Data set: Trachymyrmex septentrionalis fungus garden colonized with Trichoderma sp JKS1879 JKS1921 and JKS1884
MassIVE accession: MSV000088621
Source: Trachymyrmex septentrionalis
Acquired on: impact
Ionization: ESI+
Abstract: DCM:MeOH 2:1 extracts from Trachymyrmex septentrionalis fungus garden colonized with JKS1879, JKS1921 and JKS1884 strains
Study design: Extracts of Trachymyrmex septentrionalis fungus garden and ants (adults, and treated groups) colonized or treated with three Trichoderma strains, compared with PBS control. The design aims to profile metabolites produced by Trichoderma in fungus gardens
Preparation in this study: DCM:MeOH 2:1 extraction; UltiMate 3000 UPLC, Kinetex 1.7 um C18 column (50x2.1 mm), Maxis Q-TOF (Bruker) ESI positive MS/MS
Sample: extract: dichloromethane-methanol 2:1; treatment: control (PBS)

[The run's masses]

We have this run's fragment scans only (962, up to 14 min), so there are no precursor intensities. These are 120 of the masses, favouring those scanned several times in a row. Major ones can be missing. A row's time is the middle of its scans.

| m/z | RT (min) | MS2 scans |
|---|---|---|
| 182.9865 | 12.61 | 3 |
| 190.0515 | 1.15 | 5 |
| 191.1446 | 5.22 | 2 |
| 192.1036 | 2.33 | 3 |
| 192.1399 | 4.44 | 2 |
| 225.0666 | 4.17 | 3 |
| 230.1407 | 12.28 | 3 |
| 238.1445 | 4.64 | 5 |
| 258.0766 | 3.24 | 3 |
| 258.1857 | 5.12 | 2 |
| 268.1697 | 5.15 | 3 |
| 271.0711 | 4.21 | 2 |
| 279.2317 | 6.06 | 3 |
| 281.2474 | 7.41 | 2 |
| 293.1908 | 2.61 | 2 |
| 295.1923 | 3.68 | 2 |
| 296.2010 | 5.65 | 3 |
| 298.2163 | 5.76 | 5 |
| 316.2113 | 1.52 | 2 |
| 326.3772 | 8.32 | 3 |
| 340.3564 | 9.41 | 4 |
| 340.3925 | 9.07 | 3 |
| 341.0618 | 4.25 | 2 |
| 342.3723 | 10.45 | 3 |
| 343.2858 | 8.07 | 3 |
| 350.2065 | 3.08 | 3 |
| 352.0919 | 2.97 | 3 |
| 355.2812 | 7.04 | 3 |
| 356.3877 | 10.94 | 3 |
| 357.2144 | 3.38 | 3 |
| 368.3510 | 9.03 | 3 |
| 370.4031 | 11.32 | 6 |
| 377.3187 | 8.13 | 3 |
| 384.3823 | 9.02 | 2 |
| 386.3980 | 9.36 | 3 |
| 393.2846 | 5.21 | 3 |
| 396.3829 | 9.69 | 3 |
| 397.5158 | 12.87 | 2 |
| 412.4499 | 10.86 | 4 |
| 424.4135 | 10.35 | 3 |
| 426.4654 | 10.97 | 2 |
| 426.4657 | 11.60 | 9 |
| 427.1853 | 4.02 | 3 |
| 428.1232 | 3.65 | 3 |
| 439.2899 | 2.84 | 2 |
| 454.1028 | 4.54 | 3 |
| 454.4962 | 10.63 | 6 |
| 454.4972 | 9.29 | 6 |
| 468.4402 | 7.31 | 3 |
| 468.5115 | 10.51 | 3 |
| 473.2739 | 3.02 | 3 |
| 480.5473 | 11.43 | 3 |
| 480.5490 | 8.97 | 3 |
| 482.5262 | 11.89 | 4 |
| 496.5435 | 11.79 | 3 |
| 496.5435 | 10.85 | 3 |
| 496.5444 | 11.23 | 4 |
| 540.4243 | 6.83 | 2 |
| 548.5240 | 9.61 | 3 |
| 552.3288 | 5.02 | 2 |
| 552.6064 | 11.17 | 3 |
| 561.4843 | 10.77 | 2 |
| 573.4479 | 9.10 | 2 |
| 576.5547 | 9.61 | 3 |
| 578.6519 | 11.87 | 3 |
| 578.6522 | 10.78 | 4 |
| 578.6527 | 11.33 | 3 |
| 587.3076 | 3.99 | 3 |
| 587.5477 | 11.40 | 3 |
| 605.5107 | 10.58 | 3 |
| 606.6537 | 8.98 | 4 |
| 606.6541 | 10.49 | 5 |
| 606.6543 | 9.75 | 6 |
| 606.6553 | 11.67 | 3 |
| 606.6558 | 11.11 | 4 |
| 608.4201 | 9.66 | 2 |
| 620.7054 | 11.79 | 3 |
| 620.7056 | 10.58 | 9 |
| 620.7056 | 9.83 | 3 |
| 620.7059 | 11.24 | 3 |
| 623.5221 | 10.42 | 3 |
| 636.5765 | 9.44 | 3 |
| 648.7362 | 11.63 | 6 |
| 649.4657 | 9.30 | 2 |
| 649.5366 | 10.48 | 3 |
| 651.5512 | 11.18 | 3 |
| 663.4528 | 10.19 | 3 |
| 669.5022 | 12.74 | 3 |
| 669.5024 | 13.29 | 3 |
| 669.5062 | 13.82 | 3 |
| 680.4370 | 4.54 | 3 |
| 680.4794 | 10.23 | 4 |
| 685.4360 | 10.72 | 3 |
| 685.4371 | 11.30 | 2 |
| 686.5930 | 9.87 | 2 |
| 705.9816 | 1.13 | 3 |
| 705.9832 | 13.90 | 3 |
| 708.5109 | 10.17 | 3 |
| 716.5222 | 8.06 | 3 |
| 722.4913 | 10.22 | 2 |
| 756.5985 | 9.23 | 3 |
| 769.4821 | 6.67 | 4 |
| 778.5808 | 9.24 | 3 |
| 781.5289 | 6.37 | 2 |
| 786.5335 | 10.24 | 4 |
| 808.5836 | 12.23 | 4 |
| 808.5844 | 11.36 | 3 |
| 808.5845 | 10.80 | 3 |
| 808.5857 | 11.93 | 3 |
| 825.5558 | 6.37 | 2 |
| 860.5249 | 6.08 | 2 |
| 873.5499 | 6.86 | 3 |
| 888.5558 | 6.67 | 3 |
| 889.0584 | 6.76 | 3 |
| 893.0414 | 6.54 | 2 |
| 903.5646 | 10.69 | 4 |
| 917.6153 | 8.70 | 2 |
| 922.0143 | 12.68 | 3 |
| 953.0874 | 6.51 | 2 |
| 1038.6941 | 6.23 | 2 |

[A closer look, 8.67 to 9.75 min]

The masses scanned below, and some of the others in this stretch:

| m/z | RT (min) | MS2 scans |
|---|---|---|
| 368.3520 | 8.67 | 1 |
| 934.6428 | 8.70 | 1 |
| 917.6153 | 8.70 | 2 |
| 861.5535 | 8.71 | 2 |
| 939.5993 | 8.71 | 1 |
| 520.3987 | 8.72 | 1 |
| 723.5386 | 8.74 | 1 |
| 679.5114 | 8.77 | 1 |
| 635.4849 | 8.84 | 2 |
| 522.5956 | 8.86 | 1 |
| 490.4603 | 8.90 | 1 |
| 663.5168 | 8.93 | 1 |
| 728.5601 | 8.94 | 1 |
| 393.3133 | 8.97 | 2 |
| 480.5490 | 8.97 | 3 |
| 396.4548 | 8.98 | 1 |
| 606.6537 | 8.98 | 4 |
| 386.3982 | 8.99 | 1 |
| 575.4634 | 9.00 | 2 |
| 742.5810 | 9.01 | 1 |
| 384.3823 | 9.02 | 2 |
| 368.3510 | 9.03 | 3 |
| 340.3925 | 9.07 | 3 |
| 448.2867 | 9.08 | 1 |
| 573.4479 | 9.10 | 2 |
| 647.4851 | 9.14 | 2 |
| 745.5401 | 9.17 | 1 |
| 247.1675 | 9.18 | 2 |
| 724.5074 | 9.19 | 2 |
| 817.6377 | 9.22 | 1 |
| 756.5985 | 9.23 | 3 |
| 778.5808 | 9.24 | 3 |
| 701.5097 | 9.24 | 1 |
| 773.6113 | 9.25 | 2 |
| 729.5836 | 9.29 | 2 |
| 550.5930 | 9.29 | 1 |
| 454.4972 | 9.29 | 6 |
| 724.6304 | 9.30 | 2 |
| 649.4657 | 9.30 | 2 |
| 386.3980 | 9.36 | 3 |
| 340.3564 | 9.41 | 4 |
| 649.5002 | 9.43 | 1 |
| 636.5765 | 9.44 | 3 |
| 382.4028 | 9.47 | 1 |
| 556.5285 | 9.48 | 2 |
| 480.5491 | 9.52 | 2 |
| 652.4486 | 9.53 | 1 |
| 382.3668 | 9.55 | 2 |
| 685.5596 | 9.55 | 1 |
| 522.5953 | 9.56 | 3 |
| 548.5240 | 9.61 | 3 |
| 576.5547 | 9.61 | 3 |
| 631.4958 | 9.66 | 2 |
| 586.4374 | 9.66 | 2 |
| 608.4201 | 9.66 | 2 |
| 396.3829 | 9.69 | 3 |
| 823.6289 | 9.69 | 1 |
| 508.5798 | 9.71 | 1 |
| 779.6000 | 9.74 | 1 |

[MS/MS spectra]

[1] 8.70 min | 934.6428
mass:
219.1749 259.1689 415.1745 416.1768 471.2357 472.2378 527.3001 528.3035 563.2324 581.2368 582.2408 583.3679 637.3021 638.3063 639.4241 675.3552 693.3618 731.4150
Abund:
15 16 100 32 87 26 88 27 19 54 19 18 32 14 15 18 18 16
Ion formula probably C56H88NO10+. Another ion of the same compound would help confirm this. Estimated probability 0.57.

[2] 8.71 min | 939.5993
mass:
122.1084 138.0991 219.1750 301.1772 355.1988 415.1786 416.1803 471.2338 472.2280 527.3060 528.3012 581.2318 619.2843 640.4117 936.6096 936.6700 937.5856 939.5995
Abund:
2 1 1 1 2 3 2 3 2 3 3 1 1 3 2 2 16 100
Ion formula probably C56H84NaO10+. Another ion of the same compound would help confirm this.

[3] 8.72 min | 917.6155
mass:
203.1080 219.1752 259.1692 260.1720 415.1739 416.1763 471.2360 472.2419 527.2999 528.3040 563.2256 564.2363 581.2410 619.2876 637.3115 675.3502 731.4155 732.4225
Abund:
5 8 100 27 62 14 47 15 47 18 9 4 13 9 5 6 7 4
Likely CC(C)(C)c1cc(CCC(=O)OCC(CO)(COC(=O)CCc2cc(C(C)(C)C)c(O)c(C(C)(C)C)c2)COC(=O)CCc2cc(C(C)(C)C)c(O)c(C(C)(C)C)c2)cc(C(C)(C)C)c1O (C56H84O10, [M+H]+). Estimated probability 0.73.
Structure candidates for C56H84O10 [M+H]+, most likely first: CC(C)(C)c1cc(CCC(=O)OCC(CO)(COC(=O)CCc2cc(C(C)(C)C)c(O)c(C(C)(C)C)c2)COC(=O)CCc2cc(C(C)(C)C)c(O)c(C(C)(C)C)c2)cc(C(C)(C)C)c1O 0.73; something else 0.27

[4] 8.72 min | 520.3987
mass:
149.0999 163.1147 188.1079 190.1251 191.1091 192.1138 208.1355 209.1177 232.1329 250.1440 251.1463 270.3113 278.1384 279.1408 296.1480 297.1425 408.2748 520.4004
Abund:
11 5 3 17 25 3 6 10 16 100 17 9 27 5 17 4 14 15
Candidate ion formulas, none certain: C31H54NO5+ 0.75. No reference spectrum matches.

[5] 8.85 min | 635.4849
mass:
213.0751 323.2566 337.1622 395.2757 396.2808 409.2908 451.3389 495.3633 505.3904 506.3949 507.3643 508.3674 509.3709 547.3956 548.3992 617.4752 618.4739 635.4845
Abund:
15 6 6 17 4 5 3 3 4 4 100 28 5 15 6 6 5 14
Candidate ion formulas, none certain: C33H67N2O9+ 0.54. If right, neutral C33H66N2O9, [M+H]+. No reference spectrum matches.

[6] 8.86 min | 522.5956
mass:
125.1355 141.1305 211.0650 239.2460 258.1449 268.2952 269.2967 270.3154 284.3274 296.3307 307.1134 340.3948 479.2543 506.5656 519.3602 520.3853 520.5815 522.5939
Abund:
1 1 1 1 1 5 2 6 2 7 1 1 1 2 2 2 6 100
Candidate ion formulas, none certain: C36H76N+ 0.42. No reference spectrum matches.

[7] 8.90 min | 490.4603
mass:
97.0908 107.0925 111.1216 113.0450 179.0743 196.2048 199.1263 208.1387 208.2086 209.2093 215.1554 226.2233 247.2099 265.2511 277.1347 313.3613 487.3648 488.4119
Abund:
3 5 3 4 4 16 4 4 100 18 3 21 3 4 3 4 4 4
The ion is C32H60NO2+. Estimated probability 0.99. Class: Sphingolipids.

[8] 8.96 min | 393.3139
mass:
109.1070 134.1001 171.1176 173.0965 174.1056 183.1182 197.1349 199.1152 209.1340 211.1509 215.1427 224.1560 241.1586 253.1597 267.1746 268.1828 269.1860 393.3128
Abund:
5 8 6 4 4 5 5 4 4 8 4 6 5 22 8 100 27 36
Ion formula probably C28H41O+. A better scan would help confirm this. Estimated probability 0.83.
Structure candidates, most likely first: Ergosta-4,6,8(14),22-tetraen-3-one, CC(C)C(C)C=CC(C)C1CCC2=C3C=CC4=CC(=O)CCC4(C)C3CCC21C as [M+H]+ 0.18; Ergosterol peroxide, CC(C)C(C)C=CC(C)C1CCC2C1(C)CCC1C23C=CC2(CC(O)CCC12C)OO3 as [M+H-2H2O]+ 0.15; something else 0.67

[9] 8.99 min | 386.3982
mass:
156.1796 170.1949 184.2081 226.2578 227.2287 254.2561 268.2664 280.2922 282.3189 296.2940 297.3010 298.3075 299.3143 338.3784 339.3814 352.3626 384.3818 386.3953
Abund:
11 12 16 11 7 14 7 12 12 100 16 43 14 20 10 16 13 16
Ion formula probably C24H52NO2+. Some main peaks are unassigned, so the spectrum may be mixed.

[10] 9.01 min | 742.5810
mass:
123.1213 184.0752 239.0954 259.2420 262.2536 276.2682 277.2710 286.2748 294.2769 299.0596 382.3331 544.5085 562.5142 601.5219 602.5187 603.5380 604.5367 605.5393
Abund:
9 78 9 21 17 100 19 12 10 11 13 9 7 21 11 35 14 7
Candidate ion formulas, none certain: C42H80NO9+ 0.48. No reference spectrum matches.

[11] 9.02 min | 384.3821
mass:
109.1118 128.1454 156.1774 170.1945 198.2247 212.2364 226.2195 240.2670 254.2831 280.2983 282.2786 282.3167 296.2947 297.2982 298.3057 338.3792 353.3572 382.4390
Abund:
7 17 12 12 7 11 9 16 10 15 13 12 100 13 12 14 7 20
Losses from the precursor: CH2O2 to 338.3792. Likely formula C24H49NO2 ([M+H]+, ion C24H50NO2+). A better scan would help confirm this. Estimated probability 0.81.

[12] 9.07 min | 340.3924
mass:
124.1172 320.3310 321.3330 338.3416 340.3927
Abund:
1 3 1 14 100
Ion formula probably C23H50N+. A better scan would help confirm this.

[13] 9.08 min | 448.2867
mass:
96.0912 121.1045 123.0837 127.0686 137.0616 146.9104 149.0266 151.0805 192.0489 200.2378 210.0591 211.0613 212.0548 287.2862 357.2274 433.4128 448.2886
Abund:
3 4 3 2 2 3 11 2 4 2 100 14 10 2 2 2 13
Likely formula C26H41NO3S ([M+H]+, ion C26H42NO3S+). Estimated probability 0.75.
Structure candidates for C26H41NO3S [M+H]+, most likely first: CCCCCCCCCCCCCCCC(=O)OCC1CSC(c2ccccc2O)=N1 (in silico) 0.14; something else 0.86

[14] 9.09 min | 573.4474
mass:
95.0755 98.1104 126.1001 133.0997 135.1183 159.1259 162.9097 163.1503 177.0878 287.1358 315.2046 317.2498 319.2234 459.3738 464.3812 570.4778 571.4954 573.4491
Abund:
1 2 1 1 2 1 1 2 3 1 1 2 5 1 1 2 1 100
Fragments with one fitting formula: 163.1503 C12H19+, 135.1183 C10H15+. Formula: undetermined. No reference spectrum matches.

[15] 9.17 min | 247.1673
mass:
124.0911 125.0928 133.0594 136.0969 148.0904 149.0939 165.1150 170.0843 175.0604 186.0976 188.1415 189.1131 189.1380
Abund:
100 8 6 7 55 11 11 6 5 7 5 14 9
Ion formula probably C12H19N6+. A better scan would help confirm this. Some main peaks are unassigned, so the spectrum may be mixed.

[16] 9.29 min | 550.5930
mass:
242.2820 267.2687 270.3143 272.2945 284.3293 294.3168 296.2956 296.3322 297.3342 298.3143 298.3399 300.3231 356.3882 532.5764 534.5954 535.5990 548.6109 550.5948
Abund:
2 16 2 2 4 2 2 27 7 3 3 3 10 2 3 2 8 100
Ion formula probably C37H76NO+. A better scan would help confirm this. Estimated probability 0.76.

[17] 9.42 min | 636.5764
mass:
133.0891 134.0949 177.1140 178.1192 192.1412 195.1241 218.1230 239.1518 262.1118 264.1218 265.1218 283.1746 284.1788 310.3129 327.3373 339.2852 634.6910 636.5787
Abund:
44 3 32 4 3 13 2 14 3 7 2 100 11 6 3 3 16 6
Ion formula probably C36H78NO7+. Estimated probability 0.58.

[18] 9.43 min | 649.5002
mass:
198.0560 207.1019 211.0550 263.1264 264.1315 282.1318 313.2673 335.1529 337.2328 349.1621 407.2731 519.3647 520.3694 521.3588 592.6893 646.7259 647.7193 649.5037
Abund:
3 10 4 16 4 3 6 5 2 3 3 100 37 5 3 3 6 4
Ion formula probably C37H70NaO7+. A better scan would help confirm this. Estimated probability 0.76.

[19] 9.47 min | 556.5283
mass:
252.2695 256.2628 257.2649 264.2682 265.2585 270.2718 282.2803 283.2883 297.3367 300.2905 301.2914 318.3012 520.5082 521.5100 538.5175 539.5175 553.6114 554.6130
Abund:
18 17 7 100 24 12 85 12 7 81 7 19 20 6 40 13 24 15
Losses from the precursor: 2 H2O to 520.5082. Likely the lipid Cer 34:0;O3 (C34H69NO4, [M+H]+). Estimated probability 0.77.

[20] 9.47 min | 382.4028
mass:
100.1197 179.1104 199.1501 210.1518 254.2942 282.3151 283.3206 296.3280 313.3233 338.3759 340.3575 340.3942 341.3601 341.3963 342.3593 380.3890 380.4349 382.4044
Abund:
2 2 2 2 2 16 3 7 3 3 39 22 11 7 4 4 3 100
Losses from the precursor: C2H2O to 340.3942, C3H6 to 340.3575. The ion is C25H52NO+. A better scan would help confirm this. Estimated probability 0.95.

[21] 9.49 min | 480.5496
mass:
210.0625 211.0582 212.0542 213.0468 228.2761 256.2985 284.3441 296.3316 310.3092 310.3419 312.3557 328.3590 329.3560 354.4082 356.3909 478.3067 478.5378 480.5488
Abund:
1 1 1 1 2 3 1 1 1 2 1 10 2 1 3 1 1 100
Ion formula probably C33H70N+.

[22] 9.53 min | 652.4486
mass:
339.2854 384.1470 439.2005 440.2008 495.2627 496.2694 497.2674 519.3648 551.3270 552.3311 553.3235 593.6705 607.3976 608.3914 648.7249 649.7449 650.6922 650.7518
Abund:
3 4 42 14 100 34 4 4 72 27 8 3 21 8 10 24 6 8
Losses from the precursor: C2H7N to 607.3976. Candidate ion formulas, none certain: C33H67NO9P+ 0.10. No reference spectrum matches.

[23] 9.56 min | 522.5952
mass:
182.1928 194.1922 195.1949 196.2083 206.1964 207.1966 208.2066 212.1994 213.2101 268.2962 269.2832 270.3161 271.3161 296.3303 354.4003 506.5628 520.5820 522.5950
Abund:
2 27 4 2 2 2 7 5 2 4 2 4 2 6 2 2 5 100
Candidate ion formulas, none certain: C36H76N+ 0.52. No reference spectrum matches.

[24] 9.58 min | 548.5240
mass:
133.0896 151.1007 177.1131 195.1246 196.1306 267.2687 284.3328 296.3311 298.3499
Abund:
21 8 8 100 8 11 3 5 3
Likely formula C32H66O5 ([M+NH4]+, ion C32H70NO5+). Estimated probability 0.75.
Structure candidates for C32H66O5 [M+NH4]+, most likely first: CCCCCCCCCCCCCCCCCCCCCCCCOCCOCCOCCOCCO (in silico) 0.20; something else 0.80

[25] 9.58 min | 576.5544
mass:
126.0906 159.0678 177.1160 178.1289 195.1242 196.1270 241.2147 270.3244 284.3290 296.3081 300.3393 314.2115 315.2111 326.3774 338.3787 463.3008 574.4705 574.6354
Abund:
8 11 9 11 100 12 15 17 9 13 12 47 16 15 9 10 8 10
Ion formula probably C34H74NO5+. A better scan would help confirm this.

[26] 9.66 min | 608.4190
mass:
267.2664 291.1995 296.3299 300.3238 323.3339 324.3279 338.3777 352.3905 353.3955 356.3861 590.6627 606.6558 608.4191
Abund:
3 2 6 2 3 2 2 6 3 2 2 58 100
Ion formula probably C36H60NNaO3P+. Another ion of the same compound would help confirm this.

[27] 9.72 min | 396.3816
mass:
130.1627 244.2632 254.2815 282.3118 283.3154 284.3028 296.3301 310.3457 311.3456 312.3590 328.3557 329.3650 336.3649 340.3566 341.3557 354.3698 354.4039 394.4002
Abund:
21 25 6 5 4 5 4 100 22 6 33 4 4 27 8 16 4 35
Ion formula probably C25H50NO2+. A better scan would help confirm this.

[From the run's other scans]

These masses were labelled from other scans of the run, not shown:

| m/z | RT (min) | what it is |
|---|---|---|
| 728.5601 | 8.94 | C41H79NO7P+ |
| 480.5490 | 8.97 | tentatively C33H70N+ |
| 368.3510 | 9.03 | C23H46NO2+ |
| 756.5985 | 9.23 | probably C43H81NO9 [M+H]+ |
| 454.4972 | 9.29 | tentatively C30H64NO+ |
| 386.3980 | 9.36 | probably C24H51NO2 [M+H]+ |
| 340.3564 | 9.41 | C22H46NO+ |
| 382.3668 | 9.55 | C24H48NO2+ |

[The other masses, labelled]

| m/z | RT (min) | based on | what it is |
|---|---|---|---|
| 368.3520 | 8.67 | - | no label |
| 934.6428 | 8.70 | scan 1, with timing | probably [M+NH4]+ of the molecule that gives 917.6153 (C56H84O10), usually a lab contaminant |
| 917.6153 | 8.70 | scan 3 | likely CC(C)(C)c1cc(CCC(=O)OCC(CO)(COC(=O)CCc2cc(C(C)(C)C)c(O)c(C(C)(C)C)c2)COC(=O)CCc2cc(C(C)(C)C)c(O)c(C(C)(C)C)c2)cc(C(C)(C)C)c1O, C56H84O10 [M+H]+, usually a lab contaminant |
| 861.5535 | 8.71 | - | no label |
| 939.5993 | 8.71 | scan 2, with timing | probably [M+Na]+ of the molecule that gives 917.6153 (C56H84O10), usually a lab contaminant |
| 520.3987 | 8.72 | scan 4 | no label |
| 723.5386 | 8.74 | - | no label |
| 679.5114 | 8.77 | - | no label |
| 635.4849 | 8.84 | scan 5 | no label |
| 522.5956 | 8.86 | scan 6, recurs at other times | no label (perhaps background, or a peak's tail) |
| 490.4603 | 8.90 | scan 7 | C32H60NO2+ |
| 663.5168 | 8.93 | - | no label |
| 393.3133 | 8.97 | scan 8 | tentatively C28H41O+ |
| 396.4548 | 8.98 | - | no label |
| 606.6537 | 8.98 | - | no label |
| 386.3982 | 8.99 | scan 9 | tentatively C24H52NO2+ (the spectrum may be mixed) |
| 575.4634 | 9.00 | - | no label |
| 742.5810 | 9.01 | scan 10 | no label |
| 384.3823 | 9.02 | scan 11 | probably C24H49NO2 [M+H]+ |
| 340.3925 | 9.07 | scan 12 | tentatively C23H50N+ |
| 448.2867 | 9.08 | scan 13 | probably C26H41NO3S [M+H]+ |
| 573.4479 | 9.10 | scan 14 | no label |
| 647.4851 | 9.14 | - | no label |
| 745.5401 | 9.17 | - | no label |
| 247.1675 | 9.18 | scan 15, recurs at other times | tentatively C12H19N6+ (the spectrum may be mixed) (perhaps background, or a peak's tail) |
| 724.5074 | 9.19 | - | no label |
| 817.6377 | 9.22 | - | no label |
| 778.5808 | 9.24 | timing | probably [M+Na]+ of the molecule that gives 756.5985 (C43H81NO9) |
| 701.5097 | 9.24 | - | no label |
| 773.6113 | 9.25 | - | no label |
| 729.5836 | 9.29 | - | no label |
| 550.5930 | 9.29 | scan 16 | tentatively C37H76NO+ |
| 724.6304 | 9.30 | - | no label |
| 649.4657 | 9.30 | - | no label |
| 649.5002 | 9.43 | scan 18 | tentatively C37H70NaO7+ |
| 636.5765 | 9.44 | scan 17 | tentatively C36H78NO7+ |
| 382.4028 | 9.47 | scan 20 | probably C25H52NO+ |
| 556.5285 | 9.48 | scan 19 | likely Cer 34:0;O3, C34H69NO4 [M+H]+ |
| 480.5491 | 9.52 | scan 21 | tentatively C33H70N+ |
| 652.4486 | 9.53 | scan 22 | no label |
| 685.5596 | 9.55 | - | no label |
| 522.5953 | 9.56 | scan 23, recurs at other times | no label (perhaps background, or a peak's tail) |
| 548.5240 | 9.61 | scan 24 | probably C32H66O5 [M+NH4]+ |
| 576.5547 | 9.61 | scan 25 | tentatively C34H74NO5+ |
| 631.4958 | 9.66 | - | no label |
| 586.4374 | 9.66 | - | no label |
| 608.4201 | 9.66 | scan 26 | tentatively C36H60NNaO3P+ |
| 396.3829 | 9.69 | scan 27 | tentatively C25H50NO2+ |
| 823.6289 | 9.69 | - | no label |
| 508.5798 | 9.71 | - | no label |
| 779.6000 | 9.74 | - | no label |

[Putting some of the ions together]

- At 8.70 min, 3 masses probably come from one molecule, likely CC(C)(C)c1cc(CCC(=O)OCC(CO)(COC(=O)CCc2cc(C(C)(C)C)c(O)c(C(C)(C)C)c2)COC(=O)CCc2cc(C(C)(C)C)c(O)c(C(C)(C)C)c2)cc(C(C)(C)C)c1O (C56H84O10), usually a lab contaminant: 917.6153 [M+H]+, 939.5993 [M+Na]+ and 934.6428 [M+NH4]+.
- At 9.23 min, 2 masses probably come from one molecule, C43H81NO9: 756.5985 [M+H]+ and 778.5808 [M+Na]+.